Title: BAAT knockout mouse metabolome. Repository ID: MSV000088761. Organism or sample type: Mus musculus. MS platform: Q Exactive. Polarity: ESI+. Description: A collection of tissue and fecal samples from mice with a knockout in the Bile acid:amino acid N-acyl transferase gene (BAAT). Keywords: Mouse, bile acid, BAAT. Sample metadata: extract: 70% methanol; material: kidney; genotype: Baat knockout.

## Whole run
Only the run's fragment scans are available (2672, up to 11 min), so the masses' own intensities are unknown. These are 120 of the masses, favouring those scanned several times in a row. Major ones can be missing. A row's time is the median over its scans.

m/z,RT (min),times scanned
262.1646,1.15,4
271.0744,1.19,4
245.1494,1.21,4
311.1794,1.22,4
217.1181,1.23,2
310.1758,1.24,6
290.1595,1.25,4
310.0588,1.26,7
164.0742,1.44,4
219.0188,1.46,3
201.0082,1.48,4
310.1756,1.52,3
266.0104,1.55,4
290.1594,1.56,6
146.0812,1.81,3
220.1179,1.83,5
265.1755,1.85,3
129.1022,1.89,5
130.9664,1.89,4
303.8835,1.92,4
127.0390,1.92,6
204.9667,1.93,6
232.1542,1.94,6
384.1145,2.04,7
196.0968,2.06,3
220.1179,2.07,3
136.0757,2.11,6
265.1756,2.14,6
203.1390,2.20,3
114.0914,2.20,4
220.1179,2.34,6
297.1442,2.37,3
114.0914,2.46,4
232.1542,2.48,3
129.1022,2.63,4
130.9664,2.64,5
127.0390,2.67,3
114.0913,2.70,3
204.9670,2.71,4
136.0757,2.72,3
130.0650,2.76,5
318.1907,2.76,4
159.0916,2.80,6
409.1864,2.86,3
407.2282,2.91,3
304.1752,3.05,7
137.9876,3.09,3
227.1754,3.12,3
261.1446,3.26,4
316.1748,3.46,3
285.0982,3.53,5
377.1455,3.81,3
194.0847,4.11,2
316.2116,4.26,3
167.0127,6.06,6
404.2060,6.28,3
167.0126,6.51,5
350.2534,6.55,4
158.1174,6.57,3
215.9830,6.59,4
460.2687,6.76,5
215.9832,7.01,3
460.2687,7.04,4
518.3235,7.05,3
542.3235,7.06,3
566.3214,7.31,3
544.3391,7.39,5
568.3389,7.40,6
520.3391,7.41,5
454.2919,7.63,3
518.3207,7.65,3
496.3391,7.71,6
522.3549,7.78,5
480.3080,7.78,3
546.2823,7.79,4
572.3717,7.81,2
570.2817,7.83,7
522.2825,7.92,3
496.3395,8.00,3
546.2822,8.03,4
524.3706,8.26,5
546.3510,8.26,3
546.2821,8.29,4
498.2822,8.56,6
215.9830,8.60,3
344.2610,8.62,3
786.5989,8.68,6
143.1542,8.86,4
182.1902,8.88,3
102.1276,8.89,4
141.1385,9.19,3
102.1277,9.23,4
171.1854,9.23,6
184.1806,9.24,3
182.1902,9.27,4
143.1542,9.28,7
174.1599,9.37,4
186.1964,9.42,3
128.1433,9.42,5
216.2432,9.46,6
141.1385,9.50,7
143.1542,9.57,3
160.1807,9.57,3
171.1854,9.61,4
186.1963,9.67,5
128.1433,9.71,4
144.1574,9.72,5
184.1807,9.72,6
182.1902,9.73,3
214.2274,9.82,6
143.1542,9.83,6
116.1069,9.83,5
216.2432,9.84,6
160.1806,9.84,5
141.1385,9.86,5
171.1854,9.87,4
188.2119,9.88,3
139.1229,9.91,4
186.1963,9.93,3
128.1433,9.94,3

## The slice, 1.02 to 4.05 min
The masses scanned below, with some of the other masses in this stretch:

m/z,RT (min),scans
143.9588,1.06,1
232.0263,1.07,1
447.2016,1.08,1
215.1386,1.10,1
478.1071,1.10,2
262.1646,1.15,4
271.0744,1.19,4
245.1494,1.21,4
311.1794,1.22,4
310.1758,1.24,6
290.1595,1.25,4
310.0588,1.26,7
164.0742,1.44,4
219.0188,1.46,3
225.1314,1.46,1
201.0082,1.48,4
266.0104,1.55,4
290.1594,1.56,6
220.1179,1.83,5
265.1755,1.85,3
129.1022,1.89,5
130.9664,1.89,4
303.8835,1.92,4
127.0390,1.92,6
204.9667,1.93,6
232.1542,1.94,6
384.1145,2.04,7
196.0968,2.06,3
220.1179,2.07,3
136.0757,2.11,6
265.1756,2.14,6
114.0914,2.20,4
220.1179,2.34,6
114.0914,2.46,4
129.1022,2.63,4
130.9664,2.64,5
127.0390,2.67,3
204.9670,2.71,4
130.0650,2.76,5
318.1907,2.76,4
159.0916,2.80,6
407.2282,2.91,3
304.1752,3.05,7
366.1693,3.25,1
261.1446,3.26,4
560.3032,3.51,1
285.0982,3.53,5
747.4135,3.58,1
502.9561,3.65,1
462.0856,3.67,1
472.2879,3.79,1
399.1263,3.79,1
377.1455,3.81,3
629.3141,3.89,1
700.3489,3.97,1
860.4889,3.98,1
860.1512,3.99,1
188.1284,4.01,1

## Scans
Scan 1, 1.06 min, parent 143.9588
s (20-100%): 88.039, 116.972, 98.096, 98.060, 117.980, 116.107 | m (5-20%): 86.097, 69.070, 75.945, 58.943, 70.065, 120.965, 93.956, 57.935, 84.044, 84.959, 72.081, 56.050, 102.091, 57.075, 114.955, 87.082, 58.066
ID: Reads as inorganic or metal-containing ion. This scan alone may not settle the call. Confidence 0.78.

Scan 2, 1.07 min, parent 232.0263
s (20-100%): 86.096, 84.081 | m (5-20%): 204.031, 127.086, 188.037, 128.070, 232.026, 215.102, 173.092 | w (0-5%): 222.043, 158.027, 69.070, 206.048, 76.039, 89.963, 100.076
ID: Losses from the precursor: CO to 204.031, CO2 to 188.037. Small ions: 128.070 C6H10NO2+.

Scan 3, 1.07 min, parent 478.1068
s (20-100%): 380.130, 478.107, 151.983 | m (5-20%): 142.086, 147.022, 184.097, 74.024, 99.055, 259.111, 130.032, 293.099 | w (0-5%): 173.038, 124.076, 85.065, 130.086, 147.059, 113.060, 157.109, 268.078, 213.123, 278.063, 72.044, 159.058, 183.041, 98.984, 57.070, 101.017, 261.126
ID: Losses from the precursor: H3PO4 to 380.130. Small ions: 142.086 C7H12NO2+, 99.055 C4H7N2O+, 74.024 C2H4NO2+.

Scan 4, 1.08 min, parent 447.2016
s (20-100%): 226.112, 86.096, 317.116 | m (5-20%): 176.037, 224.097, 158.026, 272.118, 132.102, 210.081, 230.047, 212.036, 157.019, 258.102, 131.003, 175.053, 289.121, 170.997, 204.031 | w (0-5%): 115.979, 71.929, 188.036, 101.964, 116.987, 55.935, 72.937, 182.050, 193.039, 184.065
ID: Small ions: 132.102 C6H14NO2+, 86.096 C5H12N+.

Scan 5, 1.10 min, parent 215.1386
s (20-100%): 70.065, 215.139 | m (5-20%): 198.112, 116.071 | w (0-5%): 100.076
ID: Likely H-Pro-Val-OH, CC(C)C(NC(=O)C1CCCN1)C(=O)O or a close isomer (C10H18N2O3, [M+H]+). Confidence 0.76. Likely class: Carboxylic acids and derivatives.
Assigned peaks: 70.065 C4H8N+; 116.071 C5H10NO2+ loss of C5H9NO; 198.112 C10H16NO3+ loss of NH3; 215.139 C10H19N2O3+ precursor

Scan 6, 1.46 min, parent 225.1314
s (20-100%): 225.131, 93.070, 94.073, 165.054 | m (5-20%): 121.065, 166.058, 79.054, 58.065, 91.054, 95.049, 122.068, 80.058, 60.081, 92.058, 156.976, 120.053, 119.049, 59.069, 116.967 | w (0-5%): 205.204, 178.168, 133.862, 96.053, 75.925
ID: Ion formula C12H18NO3+; adduct and structure open. What was isolated is the M+1 isotope of that ion. Confidence 0.98.

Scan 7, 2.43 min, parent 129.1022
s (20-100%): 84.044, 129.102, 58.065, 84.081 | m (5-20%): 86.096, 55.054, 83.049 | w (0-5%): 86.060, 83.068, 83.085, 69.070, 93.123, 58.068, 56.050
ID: Likely formula C6H12N2O ([M+H]+, ion C6H13N2O+). Confidence 0.70.
Assigned peaks: 55.054 C4H7+ loss of C2H6N2O; 58.065 C3H8N+ loss of C3H5NO; 69.070 C5H9+ loss of CH4N2O; 83.049 C5H7O+ loss of CH6N2; 84.044 C4H6NO+ loss of C2H7N; 84.081 C5H10N+ loss of CH3NO; 86.060 C4H8NO+ loss of C2H5N; 86.096 C5H12N+ loss of HNCO; 129.102 C6H13N2O+ precursor

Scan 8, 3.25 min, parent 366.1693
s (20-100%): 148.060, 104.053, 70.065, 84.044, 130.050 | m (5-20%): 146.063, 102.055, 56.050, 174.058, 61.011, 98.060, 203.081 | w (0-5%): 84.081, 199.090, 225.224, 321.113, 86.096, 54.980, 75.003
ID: Tentative formulas, best first: C14H28N3O6S+, score 0.23. Small ions: 148.060 C5H10NO4+, 130.050 C5H8NO3+, 102.055 C4H8NO2+, 98.060 C5H8NO+, 84.044 C4H6NO+, 70.065 C4H8N+, 56.050 C3H6N+.

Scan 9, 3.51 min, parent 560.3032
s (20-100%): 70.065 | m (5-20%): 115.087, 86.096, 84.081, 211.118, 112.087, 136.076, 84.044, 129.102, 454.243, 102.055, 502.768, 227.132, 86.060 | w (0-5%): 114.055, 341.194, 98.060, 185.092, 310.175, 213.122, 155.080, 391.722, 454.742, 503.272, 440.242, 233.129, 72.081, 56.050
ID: Likely formula C23H41N7O9 ([M+H]+, ion C23H42N7O9+). This scan alone may not settle the call. Confidence 0.89.
Assigned peaks: 70.065 C4H8N+; 84.044 C4H6NO+; 84.081 C5H10N+; 86.060 C4H8NO+; 86.096 C5H12N+; 102.055 C4H8NO2+; 112.087 C5H10N3+; 114.055 C5H8NO2+; 115.087 C5H11N2O+; 129.102 C6H13N2O+; 136.076 C8H10NO+; 211.118 C9H15N4O2+

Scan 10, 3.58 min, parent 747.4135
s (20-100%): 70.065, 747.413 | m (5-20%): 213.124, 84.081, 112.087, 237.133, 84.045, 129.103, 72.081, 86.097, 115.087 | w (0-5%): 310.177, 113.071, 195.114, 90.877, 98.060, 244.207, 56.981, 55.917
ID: Small ions: 129.103 C6H13N2O+, 115.087 C5H11N2O+, 86.097 C5H12N+, 84.081 C5H10N+, 84.045 C4H6NO+, 72.081 C4H10N+, 70.065 C4H8N+.

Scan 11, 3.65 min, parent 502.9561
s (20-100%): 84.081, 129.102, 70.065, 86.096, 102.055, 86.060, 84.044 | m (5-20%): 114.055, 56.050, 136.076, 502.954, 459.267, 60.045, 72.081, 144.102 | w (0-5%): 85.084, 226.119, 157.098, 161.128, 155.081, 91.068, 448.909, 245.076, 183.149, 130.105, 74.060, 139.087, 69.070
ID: Small ions: 144.102 C7H14NO2+, 136.076 C8H10NO+, 129.102 C6H13N2O+, 114.055 C5H8NO2+, 102.055 C4H8NO2+, 86.096 C5H12N+, 86.060 C4H8NO+, 84.081 C5H10N+, 84.044 C4H6NO+, 72.081 C4H10N+, 70.065 C4H8N+, 60.045 C2H6NO+, 56.050 C3H6N+.

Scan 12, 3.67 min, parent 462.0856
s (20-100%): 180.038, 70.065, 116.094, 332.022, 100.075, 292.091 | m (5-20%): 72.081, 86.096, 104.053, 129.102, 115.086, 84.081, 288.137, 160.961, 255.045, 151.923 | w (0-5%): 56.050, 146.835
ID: Small ions: 129.102 C6H13N2O+, 115.086 C5H11N2O+, 100.075 C5H10NO+, 86.096 C5H12N+, 84.081 C5H10N+, 72.081 C4H10N+, 70.065 C4H8N+.

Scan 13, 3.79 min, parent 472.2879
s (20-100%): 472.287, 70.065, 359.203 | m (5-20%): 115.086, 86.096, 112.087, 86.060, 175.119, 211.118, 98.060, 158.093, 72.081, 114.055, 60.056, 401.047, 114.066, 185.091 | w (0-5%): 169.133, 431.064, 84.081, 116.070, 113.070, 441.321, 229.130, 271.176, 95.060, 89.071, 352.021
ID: Small ions: 116.070 C5H10NO2+, 115.086 C5H11N2O+, 114.066 C4H8N3O+, 114.055 C5H8NO2+, 113.070 C5H9N2O+, 112.087 C5H10N3+, 98.060 C5H8NO+, 86.096 C5H12N+, 86.060 C4H8NO+, 84.081 C5H10N+, 72.081 C4H10N+, 70.065 C4H8N+.

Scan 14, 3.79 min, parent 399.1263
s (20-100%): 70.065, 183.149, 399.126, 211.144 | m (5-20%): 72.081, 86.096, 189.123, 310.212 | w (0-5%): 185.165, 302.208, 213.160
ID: [M+Na]+ of C17H20N4O6, probably Riboflavin, Cc1cc2nc3c(=O)[nH]c(=O)nc-3n(CC(O)C(O)C(O)CO)c2cc1C. Confidence 0.83. Likely class: Pteridines and derivatives. Another ion of the same compound would help confirm this.
Assigned peaks: 70.065 C4H8N+; 72.081 C4H10N+; 86.096 C5H12N+; 399.126 C17H20N4NaO6+ precursor

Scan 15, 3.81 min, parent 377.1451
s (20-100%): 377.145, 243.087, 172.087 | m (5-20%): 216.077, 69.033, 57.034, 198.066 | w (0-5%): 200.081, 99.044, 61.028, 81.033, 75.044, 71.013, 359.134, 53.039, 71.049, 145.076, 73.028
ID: Elutes with scan 14, and the two masses fit one molecule, C17H20N4O6, as [M+Na]+ there and [M+H]+ here. Putatively Riboflavin (C17H20N4O6, [M+H]+): Cc1cc2nc3c(=O)[nH]c(=O)nc-3n(CC(O)C(O)C(O)CO)c2cc1C. (Pteridines and derivatives).
Assigned peaks: 53.039 C4H5+; 57.034 C3H5O+; 61.028 C2H5O2+; 69.033 C4H5O+; 71.013 C3H3O2+; 71.049 C4H7O+; 73.028 C3H5O2+; 75.044 C3H7O2+; 81.033 C5H5O+; 99.044 C5H7O2+; 172.087 C10H10N3+; 198.066 C11H8N3O+; 200.081 C11H10N3O+; 216.077 C11H10N3O2+; 243.087 C12H11N4O2+; 359.134 C17H19N4O5+ loss of H2O; 377.145 C17H21N4O6+ precursor

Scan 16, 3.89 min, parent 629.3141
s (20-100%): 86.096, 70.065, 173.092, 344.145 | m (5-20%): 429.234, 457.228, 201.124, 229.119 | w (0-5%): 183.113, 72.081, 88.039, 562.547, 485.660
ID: Likely formula C27H44N6O11 ([M+H]+, ion C27H45N6O11+). Confidence 0.75.
Assigned peaks: 70.065 C4H8N+; 72.081 C4H10N+; 86.096 C5H12N+; 173.092 C7H13N2O3+; 183.113 C9H15N2O2+; 201.124 C9H17N2O3+; 344.145 C14H22N3O7+; 457.228 C20H33N4O8+

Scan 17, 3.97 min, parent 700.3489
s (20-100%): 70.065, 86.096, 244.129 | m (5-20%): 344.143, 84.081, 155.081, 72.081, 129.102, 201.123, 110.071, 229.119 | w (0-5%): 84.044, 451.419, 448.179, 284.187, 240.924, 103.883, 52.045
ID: Best ion formula, uncertain: C30H50N7O12+. Confidence 0.90.
Assigned peaks: 70.065 C4H8N+; 72.081 C4H10N+; 84.081 C5H10N+; 86.096 C5H12N+; 110.071 C5H8N3+; 129.102 C6H13N2O+; 155.081 C7H11N2O2+; 201.123 C9H17N2O3+; 229.119 C11H13N6+; 244.129 C10H18N3O4+; 344.143 C26H18N+

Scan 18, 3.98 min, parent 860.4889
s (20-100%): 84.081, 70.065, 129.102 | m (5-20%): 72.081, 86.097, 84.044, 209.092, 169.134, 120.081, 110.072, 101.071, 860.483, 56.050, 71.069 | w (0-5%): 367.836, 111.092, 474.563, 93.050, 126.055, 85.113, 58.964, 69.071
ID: Small ions: 169.134 C9H17N2O+, 129.102 C6H13N2O+, 120.081 C8H10N+, 101.071 C4H9N2O+, 86.097 C5H12N+, 84.081 C5H10N+, 84.044 C4H6NO+, 72.081 C4H10N+, 70.065 C4H8N+, 56.050 C3H6N+.

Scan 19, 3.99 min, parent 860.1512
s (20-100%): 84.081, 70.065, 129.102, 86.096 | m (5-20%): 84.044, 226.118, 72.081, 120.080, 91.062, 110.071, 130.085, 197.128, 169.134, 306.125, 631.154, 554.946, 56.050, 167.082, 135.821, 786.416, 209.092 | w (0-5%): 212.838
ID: Small ions: 129.102 C6H13N2O+, 120.080 C8H10N+, 110.071 C5H8N3+, 86.096 C5H12N+, 84.081 C5H10N+, 84.044 C4H6NO+, 72.081 C4H10N+, 70.065 C4H8N+, 56.050 C3H6N+.

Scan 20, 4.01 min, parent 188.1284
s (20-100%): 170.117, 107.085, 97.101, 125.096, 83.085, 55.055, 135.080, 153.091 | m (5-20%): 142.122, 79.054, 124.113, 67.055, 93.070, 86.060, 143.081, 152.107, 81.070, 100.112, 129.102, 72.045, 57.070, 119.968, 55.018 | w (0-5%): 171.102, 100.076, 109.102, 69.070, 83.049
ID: Tentatively 9-amino-9-oxononanoic acid, NC(=O)CCCCCCCC(=O)O (C9H17NO3, [M+H]+). Confidence 0.51. Likely class: Fatty Acyls.
Assigned peaks: 55.018 C3H3O+; 55.055 C4H7+; 57.070 C4H9+; 67.055 C5H7+; 69.070 C5H9+; 72.045 C3H6NO+; 79.054 C6H7+; 81.070 C6H9+; 83.085 C6H11+; 86.060 C4H8NO+; 93.070 C7H9+; 97.101 C7H13+ loss of C2H5NO3; 100.076 C5H10NO+ loss of C4H8O2; 100.112 C6H14N+ loss of C3H4O3; 107.085 C8H11+; 109.102 C8H13+ loss of CH5NO3; 124.113 C8H14N+ loss of CH2O2 + H2O; 125.096 C8H13O+ loss of CH5NO2; 135.080 C9H11O+ loss of 2 H2O + NH3; 142.122 C8H16NO+ loss of CH2O2; 152.107 C9H14NO+ loss of 2 H2O; 153.091 C9H13O2+ loss of H2O + NH3; 170.117 C9H16NO2+ loss of H2O; 171.102 C9H15O3+ loss of NH3
Candidates for C9H17NO3 [M+H]+, with the chance of each: 9-amino-9-oxononanoic acid, NC(=O)CCCCCCCC(=O)O: 51%; 8-amino-7-oxononanoic acid, CC(N)C(=O)CCCCCC(=O)O: 7%; 8-amino-2-methyl-8-oxooctanoic acid, CC(CCCCCC(N)=O)C(=O)O: 5%; not listed: 37%

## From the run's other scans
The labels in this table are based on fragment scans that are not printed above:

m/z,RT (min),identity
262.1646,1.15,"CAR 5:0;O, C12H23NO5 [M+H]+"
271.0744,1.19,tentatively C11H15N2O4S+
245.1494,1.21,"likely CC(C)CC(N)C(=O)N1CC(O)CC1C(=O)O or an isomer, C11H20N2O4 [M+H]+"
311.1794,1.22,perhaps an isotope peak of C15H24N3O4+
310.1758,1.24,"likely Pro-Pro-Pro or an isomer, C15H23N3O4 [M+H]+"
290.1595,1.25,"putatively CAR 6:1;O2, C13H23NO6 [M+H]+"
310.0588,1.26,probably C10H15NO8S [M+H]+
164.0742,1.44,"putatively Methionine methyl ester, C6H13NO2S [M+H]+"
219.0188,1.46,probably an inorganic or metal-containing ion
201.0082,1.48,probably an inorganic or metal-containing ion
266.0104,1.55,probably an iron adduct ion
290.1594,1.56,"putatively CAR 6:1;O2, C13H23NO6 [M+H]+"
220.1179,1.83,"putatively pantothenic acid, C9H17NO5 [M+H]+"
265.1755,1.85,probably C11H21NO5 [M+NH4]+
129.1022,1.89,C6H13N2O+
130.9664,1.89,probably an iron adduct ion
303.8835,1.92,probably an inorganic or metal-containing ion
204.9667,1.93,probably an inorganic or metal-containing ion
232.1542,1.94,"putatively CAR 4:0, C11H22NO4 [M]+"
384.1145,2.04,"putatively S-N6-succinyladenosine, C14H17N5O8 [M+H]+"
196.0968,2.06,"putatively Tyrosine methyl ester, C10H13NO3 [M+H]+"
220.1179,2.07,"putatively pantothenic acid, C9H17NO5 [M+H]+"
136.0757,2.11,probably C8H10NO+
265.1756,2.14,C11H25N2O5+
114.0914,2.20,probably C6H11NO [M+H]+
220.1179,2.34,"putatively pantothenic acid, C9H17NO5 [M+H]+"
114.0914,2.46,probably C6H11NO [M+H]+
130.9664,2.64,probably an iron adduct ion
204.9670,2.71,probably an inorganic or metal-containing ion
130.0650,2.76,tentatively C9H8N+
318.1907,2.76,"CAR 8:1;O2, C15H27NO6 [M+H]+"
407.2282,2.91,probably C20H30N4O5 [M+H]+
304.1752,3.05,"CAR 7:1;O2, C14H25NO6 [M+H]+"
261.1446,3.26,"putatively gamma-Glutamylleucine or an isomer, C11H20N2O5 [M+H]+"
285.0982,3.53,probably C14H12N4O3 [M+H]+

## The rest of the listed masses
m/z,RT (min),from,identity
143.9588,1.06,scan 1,probably an inorganic or metal-containing ion
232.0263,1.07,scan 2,no label
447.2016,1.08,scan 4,no label
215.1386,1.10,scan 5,"likely H-Pro-Val-OH or an isomer, C10H18N2O3 [M+H]+"
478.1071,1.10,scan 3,no label
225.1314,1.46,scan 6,perhaps an isotope peak of C12H18NO3+
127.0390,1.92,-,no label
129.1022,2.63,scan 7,probably C6H12N2O [M+H]+
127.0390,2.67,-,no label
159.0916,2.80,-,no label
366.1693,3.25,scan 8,no label
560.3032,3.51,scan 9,probably C23H41N7O9 [M+H]+
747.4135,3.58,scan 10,no label
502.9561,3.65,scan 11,no label
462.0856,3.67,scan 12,no label
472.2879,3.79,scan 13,no label
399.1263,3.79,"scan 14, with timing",probably [M+Na]+ of the molecule that gives 377.1455 (putatively Riboflavin)
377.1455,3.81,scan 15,"putatively Riboflavin, C17H20N4O6 [M+H]+"
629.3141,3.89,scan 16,probably C27H44N6O11 [M+H]+
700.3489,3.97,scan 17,tentatively C30H50N7O12+
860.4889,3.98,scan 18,no label
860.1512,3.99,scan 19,no label
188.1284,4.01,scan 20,"tentatively 9-amino-9-oxononanoic acid, C9H17NO3 [M+H]+"

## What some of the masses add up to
- At 3.81 min, 2 masses probably come from one molecule, putatively Riboflavin (C17H20N4O6): 377.1455 [M+H]+ and 399.1263 [M+Na]+.